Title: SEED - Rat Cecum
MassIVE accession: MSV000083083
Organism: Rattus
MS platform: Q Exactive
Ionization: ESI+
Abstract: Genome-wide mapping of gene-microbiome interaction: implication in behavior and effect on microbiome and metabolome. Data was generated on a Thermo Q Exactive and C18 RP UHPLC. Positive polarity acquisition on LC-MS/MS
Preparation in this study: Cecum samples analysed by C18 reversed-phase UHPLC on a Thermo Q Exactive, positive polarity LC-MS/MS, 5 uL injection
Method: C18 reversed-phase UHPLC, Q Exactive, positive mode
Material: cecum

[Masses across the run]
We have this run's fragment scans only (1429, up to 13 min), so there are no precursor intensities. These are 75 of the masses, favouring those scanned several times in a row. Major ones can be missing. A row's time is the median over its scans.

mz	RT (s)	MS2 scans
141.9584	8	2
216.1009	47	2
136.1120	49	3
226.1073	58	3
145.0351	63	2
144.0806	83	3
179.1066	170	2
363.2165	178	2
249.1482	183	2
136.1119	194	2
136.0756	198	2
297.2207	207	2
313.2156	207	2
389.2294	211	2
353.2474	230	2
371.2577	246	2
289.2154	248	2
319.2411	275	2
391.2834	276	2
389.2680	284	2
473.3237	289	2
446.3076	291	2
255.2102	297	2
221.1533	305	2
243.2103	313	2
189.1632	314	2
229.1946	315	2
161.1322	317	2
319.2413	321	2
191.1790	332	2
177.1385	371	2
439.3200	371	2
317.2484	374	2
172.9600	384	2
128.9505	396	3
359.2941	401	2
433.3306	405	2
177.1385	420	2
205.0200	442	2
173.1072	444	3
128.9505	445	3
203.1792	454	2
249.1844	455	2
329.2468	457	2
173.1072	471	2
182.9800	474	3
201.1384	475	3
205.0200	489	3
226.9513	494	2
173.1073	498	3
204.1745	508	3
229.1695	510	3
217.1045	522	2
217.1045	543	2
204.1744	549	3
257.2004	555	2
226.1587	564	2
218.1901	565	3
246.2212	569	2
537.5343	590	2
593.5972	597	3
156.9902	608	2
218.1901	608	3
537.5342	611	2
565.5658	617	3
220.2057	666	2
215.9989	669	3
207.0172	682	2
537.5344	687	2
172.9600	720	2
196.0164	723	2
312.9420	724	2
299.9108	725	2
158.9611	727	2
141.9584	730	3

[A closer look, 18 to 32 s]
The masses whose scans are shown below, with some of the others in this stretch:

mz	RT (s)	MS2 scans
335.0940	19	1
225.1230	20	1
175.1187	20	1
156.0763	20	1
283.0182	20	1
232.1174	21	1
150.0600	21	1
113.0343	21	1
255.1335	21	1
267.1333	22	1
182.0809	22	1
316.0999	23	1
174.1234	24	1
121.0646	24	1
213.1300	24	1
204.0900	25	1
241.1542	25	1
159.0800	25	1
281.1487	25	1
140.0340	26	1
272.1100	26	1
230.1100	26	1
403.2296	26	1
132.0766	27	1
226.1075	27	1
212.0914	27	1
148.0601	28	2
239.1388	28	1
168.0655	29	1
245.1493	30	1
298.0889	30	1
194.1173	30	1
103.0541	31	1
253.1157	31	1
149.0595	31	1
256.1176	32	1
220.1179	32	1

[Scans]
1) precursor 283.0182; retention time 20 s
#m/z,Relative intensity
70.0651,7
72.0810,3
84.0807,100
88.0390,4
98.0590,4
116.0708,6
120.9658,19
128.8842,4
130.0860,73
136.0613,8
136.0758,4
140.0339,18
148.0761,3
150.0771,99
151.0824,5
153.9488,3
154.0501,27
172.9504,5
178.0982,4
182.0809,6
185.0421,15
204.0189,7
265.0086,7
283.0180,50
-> Precursor loses H3PO4 to 185.0421, C6H10O5 to 120.9658. Low-mass fragments fit 140.0339 C6H6NO3+, 70.0651 C4H8N+.

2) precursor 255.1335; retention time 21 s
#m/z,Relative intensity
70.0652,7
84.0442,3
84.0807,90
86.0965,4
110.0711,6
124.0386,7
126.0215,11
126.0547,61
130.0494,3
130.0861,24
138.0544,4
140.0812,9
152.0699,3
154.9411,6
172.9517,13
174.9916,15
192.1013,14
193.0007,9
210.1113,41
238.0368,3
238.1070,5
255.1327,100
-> Ion C12H19N2O4+, likely [M+H]+ of C12H18N2O4; structure open. Class: Carboxylic acids and derivatives.
Peak formulas, by exact mass:
- 70.0652: C4H8N+ (loss of C8H11NO4)
- 84.0807: C5H10N+ (loss of C7H9NO4)
- 124.0386: C6H6NO2+ (loss of C6H13NO2)
- 126.0547: C6H8NO2+ (loss of C6H11NO2)
- 130.0861: C6H12NO2+ (loss of C6H7NO2)
- 192.1013: C11H14NO2+ (loss of CH5NO2)
- 210.1113: C11H16NO3+ (loss of CH3NO)
- 238.1070: C12H16NO4+ (loss of NH3)
- 255.1327: precursor

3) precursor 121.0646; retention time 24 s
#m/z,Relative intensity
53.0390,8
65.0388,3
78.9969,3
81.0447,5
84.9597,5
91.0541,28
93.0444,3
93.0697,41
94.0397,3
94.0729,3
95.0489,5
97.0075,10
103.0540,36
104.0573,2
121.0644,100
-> Ion formula C8H9O+; adduct and structure open.
Peak formulas, by exact mass:
- 53.0390: C4H5+ (loss of C4H4O)
- 65.0388: C5H5+ (loss of C3H4O)
- 91.0541: C7H7+ (loss of CH2O)
- 93.0697: C7H9+ (loss of CO)
- 95.0489: C6H7O+ (loss of C2H2)
- 103.0540: C8H7+ (loss of H2O)
- 121.0644: precursor

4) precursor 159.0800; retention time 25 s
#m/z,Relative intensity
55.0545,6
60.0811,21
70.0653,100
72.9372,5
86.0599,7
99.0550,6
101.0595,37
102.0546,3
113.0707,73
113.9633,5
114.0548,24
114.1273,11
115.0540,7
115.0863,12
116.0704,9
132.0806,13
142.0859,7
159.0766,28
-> Low-mass fragments fit 115.0540 C9H7+, 55.0545 C4H7+.

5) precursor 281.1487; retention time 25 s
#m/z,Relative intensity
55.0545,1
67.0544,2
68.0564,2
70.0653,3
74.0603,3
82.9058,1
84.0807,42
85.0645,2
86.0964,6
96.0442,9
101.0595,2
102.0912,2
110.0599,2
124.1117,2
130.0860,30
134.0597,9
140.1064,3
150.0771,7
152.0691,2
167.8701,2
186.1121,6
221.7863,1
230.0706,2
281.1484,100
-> Tentative composition C14H21N2O4+.
Peak formulas, by exact mass:
- 67.0544: C5H7+
- 70.0653: C4H8N+
- 74.0603: C3H8NO+
- 84.0807: C5H10N+ (loss of C9H11NO4)
- 85.0645: C5H9O+ (loss of C9H12N2O3)
- 86.0964: C5H12N+ (loss of C9H9NO4)
- 96.0442: C5H6NO+ (loss of C9H15NO3)
- 101.0595: C5H9O2+ (loss of C9H12N2O2)
- 102.0912: C5H12NO+ (loss of C9H9NO3)
- 110.0599: C6H8NO+ (loss of C8H13NO3)
- 124.1117: C8H14N+ (loss of C6H7NO4)
- 130.0860: C6H12NO2+ (loss of C8H9NO2)
- 134.0597: C8H8NO+ (loss of C6H13NO3)
- 140.1064: C8H14NO+ (loss of C6H7NO3)
- 186.1121: C9H16NO3+ (loss of C5H5NO)
- 281.1484: precursor

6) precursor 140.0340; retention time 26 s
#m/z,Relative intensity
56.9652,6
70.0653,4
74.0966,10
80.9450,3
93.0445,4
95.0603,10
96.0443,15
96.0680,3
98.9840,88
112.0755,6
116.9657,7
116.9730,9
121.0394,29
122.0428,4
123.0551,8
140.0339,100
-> Ion C6H6NO3+, likely [M+H]+ of C6H5NO3; structure open.

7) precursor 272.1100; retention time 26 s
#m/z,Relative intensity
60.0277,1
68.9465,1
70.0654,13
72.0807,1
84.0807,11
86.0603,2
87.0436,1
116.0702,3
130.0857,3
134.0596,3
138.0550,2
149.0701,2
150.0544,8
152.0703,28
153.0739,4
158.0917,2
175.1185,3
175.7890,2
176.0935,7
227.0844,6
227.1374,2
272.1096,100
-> Ion formula C10H19NNaO6+; adduct and structure open. This ion alone may not settle the call.
Peak formulas, by exact mass:
- 70.0654: C4H8N+
- 72.0807: C4H10N+
- 84.0807: C5H10N+ (loss of C5H9NaO6)
- 86.0603: C4H8NO+ (loss of C6H11NaO5)
- 87.0436: C4H7O2+ (loss of C6H12NNaO4)
- 116.0702: C5H10NO2+ (loss of C5H9NaO4)
- 130.0857: C6H12NO2+ (loss of C4H7NaO4)
- 134.0596: C8H8NO+
- 138.0550: C7H8NO2+
- 150.0544: C8H8NO2+
- 152.0703: C8H10NO2+
- 272.1096: precursor

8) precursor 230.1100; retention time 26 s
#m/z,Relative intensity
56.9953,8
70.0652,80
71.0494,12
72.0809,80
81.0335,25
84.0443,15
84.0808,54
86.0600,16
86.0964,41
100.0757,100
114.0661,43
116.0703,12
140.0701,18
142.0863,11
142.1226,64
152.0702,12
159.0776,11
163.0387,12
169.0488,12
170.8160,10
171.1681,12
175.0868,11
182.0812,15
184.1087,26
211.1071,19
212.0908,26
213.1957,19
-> Low-mass fragments fit 116.0703 C5H10NO2+, 100.0757 C5H10NO+, 86.0600 C4H8NO+, 72.0809 C4H10N+, 71.0494 C4H7O+, 70.0652 C4H8N+. Often a marker: 70.0652 (proline immonium); isomers are possible.

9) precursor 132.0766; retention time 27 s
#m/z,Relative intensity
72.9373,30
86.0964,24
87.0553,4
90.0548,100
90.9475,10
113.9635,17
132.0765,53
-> [M+H]+ of C4H9N3O2, probably Creatine, CN(CC(=O)O)C(=N)N. Class: Carboxylic acids and derivatives.
Ranked candidates for C4H9N3O2 [M+H]+:
- Creatine, CN(CC(=O)O)C(=N)N 0.87
- something else 0.13
Peak formulas, by exact mass:
- 90.0548: C3H8NO2+ (loss of CH2N2)
- 132.0765: precursor

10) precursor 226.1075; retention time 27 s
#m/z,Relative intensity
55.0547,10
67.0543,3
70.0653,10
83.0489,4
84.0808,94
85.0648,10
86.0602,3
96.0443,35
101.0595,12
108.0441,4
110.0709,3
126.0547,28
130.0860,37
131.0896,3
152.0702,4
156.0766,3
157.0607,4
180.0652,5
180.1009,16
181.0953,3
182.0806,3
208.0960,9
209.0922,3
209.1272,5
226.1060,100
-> Ion C11H16NO4+, likely [M+H]+ of C11H15NO4; structure open.
Peak formulas, by exact mass:
- 55.0547: C4H7+ (loss of C7H9NO4)
- 70.0653: C4H8N+ (loss of C7H8O4)
- 83.0489: C5H7O+ (loss of C6H9NO3)
- 84.0808: C5H10N+ (loss of C6H6O4)
- 85.0648: C5H9O+ (loss of C6H7NO3)
- 96.0443: C5H6NO+ (loss of C6H10O3)
- 101.0595: C5H9O2+ (loss of C6H7NO2)
- 108.0441: C6H6NO+ (loss of C5H10O3)
- 126.0547: C6H8NO2+ (loss of C5H8O2)
- 130.0860: C6H12NO2+ (loss of C5H4O2)
- 180.0652: C9H10NO3+ (loss of C2H6O)
- 180.1009: C10H14NO2+ (loss of CH2O2)
- 208.0960: C11H14NO3+ (loss of H2O)
- 226.1060: precursor

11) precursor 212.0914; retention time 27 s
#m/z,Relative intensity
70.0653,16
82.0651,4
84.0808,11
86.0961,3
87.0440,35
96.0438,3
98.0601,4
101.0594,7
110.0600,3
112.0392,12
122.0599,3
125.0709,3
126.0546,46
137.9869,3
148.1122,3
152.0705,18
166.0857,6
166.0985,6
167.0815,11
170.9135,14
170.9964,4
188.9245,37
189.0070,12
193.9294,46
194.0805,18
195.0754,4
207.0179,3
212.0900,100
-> Ion C10H14NO4+, likely [M+H]+ of C10H13NO4; structure open.
Peak formulas, by exact mass:
- 70.0653: C4H8N+ (loss of C6H6O4)
- 82.0651: C5H8N+ (loss of C5H6O4)
- 84.0808: C5H10N+ (loss of C5H4O4)
- 87.0440: C4H7O2+ (loss of C6H7NO2)
- 96.0438: C5H6NO+ (loss of C5H8O3)
- 98.0601: C5H8NO+ (loss of C5H6O3)
- 101.0594: C5H9O2+ (loss of C5H5NO2)
- 110.0600: C6H8NO+ (loss of C4H6O3)
- 112.0392: C5H6NO2+ (loss of C5H8O2)
- 122.0599: C7H8NO+ (loss of C3H6O3)
- 126.0546: C6H8NO2+ (loss of C4H6O2)
- 152.0705: C8H10NO2+ (loss of C2H4O2)
- 166.0857: C9H12NO2+ (loss of CH2O2)
- 194.0805: C10H12NO3+ (loss of H2O)
- 212.0900: precursor

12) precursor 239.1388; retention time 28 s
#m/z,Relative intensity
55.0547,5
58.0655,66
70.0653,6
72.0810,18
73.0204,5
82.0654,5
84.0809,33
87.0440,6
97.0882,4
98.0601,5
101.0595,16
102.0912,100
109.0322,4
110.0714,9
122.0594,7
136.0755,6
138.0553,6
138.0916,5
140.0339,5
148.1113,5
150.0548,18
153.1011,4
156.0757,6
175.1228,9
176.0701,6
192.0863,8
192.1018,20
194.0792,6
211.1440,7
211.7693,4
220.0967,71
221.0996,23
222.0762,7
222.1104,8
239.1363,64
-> Tentative formulas, best first: C12H19N2O3+, score 0.74. The first would be C12H18N2O3 as [M+H]+. Under C12H19N2O3+: fragment formulas: 211.1440 C11H19N2O2+, 192.1018 C11H14NO2+, 176.0701 C10H10NO2+, 175.1228 C11H15N2+, 153.1011 C8H13N2O+, 150.0548 C8H8NO2+, 148.1113 C10H14N+, 140.0339 C6H6NO3+, 138.0916 C8H12NO+, 138.0553 C7H8NO2+, 136.0755 C8H10NO+, 122.0594 C7H8NO+, 102.0912 C5H12NO+, 101.0595 C5H9O2+, 98.0601 C5H8NO+, 87.0440 C4H7O2+, 84.0809 C5H10N+, 82.0654 C5H8N+, 72.0810 C4H10N+, 70.0653 C4H8N+, 58.0655 C3H8N+, 55.0547 C4H7+.

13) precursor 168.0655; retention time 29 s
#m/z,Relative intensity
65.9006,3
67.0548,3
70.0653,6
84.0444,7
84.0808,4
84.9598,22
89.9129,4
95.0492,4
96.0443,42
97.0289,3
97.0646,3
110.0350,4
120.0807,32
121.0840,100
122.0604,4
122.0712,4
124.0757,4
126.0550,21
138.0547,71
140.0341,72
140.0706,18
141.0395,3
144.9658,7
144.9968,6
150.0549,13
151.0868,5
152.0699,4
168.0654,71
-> Ion formula C8H10NO3+; adduct and structure open.
Peak formulas, by exact mass:
- 70.0653: C4H8N+ (loss of C4H2O3)
- 84.0444: C4H6NO+ (loss of C4H4O2)
- 84.0808: C5H10N+ (loss of C3O3)
- 95.0492: C6H7O+ (loss of C2H3NO2)
- 96.0443: C5H6NO+ (loss of C3H4O2)
- 122.0604: C7H8NO+ (loss of CH2O2)
- 126.0550: C6H8NO2+ (loss of C2H2O)
- 138.0547: C7H8NO2+ (loss of CH2O)
- 140.0341: C6H6NO3+ (loss of C2H4)
- 140.0706: C7H10NO2+ (loss of CO)
- 150.0549: C8H8NO2+ (loss of H2O)
- 168.0654: precursor

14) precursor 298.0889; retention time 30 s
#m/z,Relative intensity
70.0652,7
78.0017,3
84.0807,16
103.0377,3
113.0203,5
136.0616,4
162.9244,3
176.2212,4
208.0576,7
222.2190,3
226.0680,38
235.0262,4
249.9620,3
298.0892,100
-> Tentative composition C11H17NNaO7+.
Ranked candidates for C11H17NO7 [M+Na]+:
- CC(O)=NC1C2OCC(O2)C(O)C1OC(C)C(=O)O 0.14
- something else 0.86
Peak formulas, by exact mass:
- 70.0652: C4H8N+
- 84.0807: C5H10N+
- 113.0203: C3H6NaO3+ (loss of C8H11NO4)
- 208.0576: C8H11NNaO4+ (loss of C3H6O3)
- 226.0680: C8H13NNaO5+ (loss of C3H4O2)
- 298.0892: precursor

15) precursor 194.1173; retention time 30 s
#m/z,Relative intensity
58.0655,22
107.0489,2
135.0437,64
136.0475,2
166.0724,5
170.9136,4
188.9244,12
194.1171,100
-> [M]+ of C11H16NO2; best candidate, uncertain: (4-carboxyphenyl)methyl-trimethylazanium, C[N+](C)(C)Cc1ccc(C(=O)O)cc1.
Ranked candidates for C11H16NO2 [M]+:
- (4-carboxyphenyl)methyl-trimethylazanium, C[N+](C)(C)Cc1ccc(C(=O)O)cc1 0.56
- (3-carboxyphenyl)methyl-trimethylazanium, C[N+](C)(C)Cc1cccc(C(=O)O)c1 0.06
- something else 0.38
Peak formulas, by exact mass:
- 58.0655: C3H8N+ (loss of C8H8O2)
- 135.0437: C8H7O2+ (loss of C3H9N)
- 194.1171: precursor

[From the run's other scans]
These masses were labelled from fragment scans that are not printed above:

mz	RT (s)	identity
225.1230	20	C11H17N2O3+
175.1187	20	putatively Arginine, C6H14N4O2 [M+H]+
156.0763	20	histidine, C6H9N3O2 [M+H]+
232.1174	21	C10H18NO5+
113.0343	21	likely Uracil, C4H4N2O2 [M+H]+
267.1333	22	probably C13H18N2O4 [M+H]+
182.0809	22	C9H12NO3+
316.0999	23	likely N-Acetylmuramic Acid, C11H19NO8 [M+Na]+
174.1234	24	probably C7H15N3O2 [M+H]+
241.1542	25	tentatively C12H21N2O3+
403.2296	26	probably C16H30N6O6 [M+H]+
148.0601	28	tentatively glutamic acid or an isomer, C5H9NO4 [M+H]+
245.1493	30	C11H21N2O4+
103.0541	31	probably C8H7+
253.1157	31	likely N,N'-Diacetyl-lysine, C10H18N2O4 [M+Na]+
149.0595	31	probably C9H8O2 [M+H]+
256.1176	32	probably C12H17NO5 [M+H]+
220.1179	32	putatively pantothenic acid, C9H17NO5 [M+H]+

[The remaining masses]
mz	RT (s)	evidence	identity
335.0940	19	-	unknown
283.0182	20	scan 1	unknown
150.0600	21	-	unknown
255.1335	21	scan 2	probably C12H18N2O4 [M+H]+
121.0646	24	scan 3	C8H9O+
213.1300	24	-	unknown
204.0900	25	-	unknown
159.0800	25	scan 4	unknown
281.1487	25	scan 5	tentatively C14H21N2O4+
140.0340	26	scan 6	probably C6H5NO3 [M+H]+
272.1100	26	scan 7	probably C10H19NNaO6+
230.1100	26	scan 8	unknown
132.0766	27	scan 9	likely Creatine, C4H9N3O2 [M+H]+
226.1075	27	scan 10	probably C11H15NO4 [M+H]+
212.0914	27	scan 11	probably C10H13NO4 [M+H]+
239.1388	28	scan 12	unknown
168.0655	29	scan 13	C8H10NO3+
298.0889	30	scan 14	tentatively C11H17NNaO7+
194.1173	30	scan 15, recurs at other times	tentatively (4-carboxyphenyl)methyl-trimethylazanium, C11H16NO2 [M]+, usually a lab contaminant (perhaps background, or a peak's tail)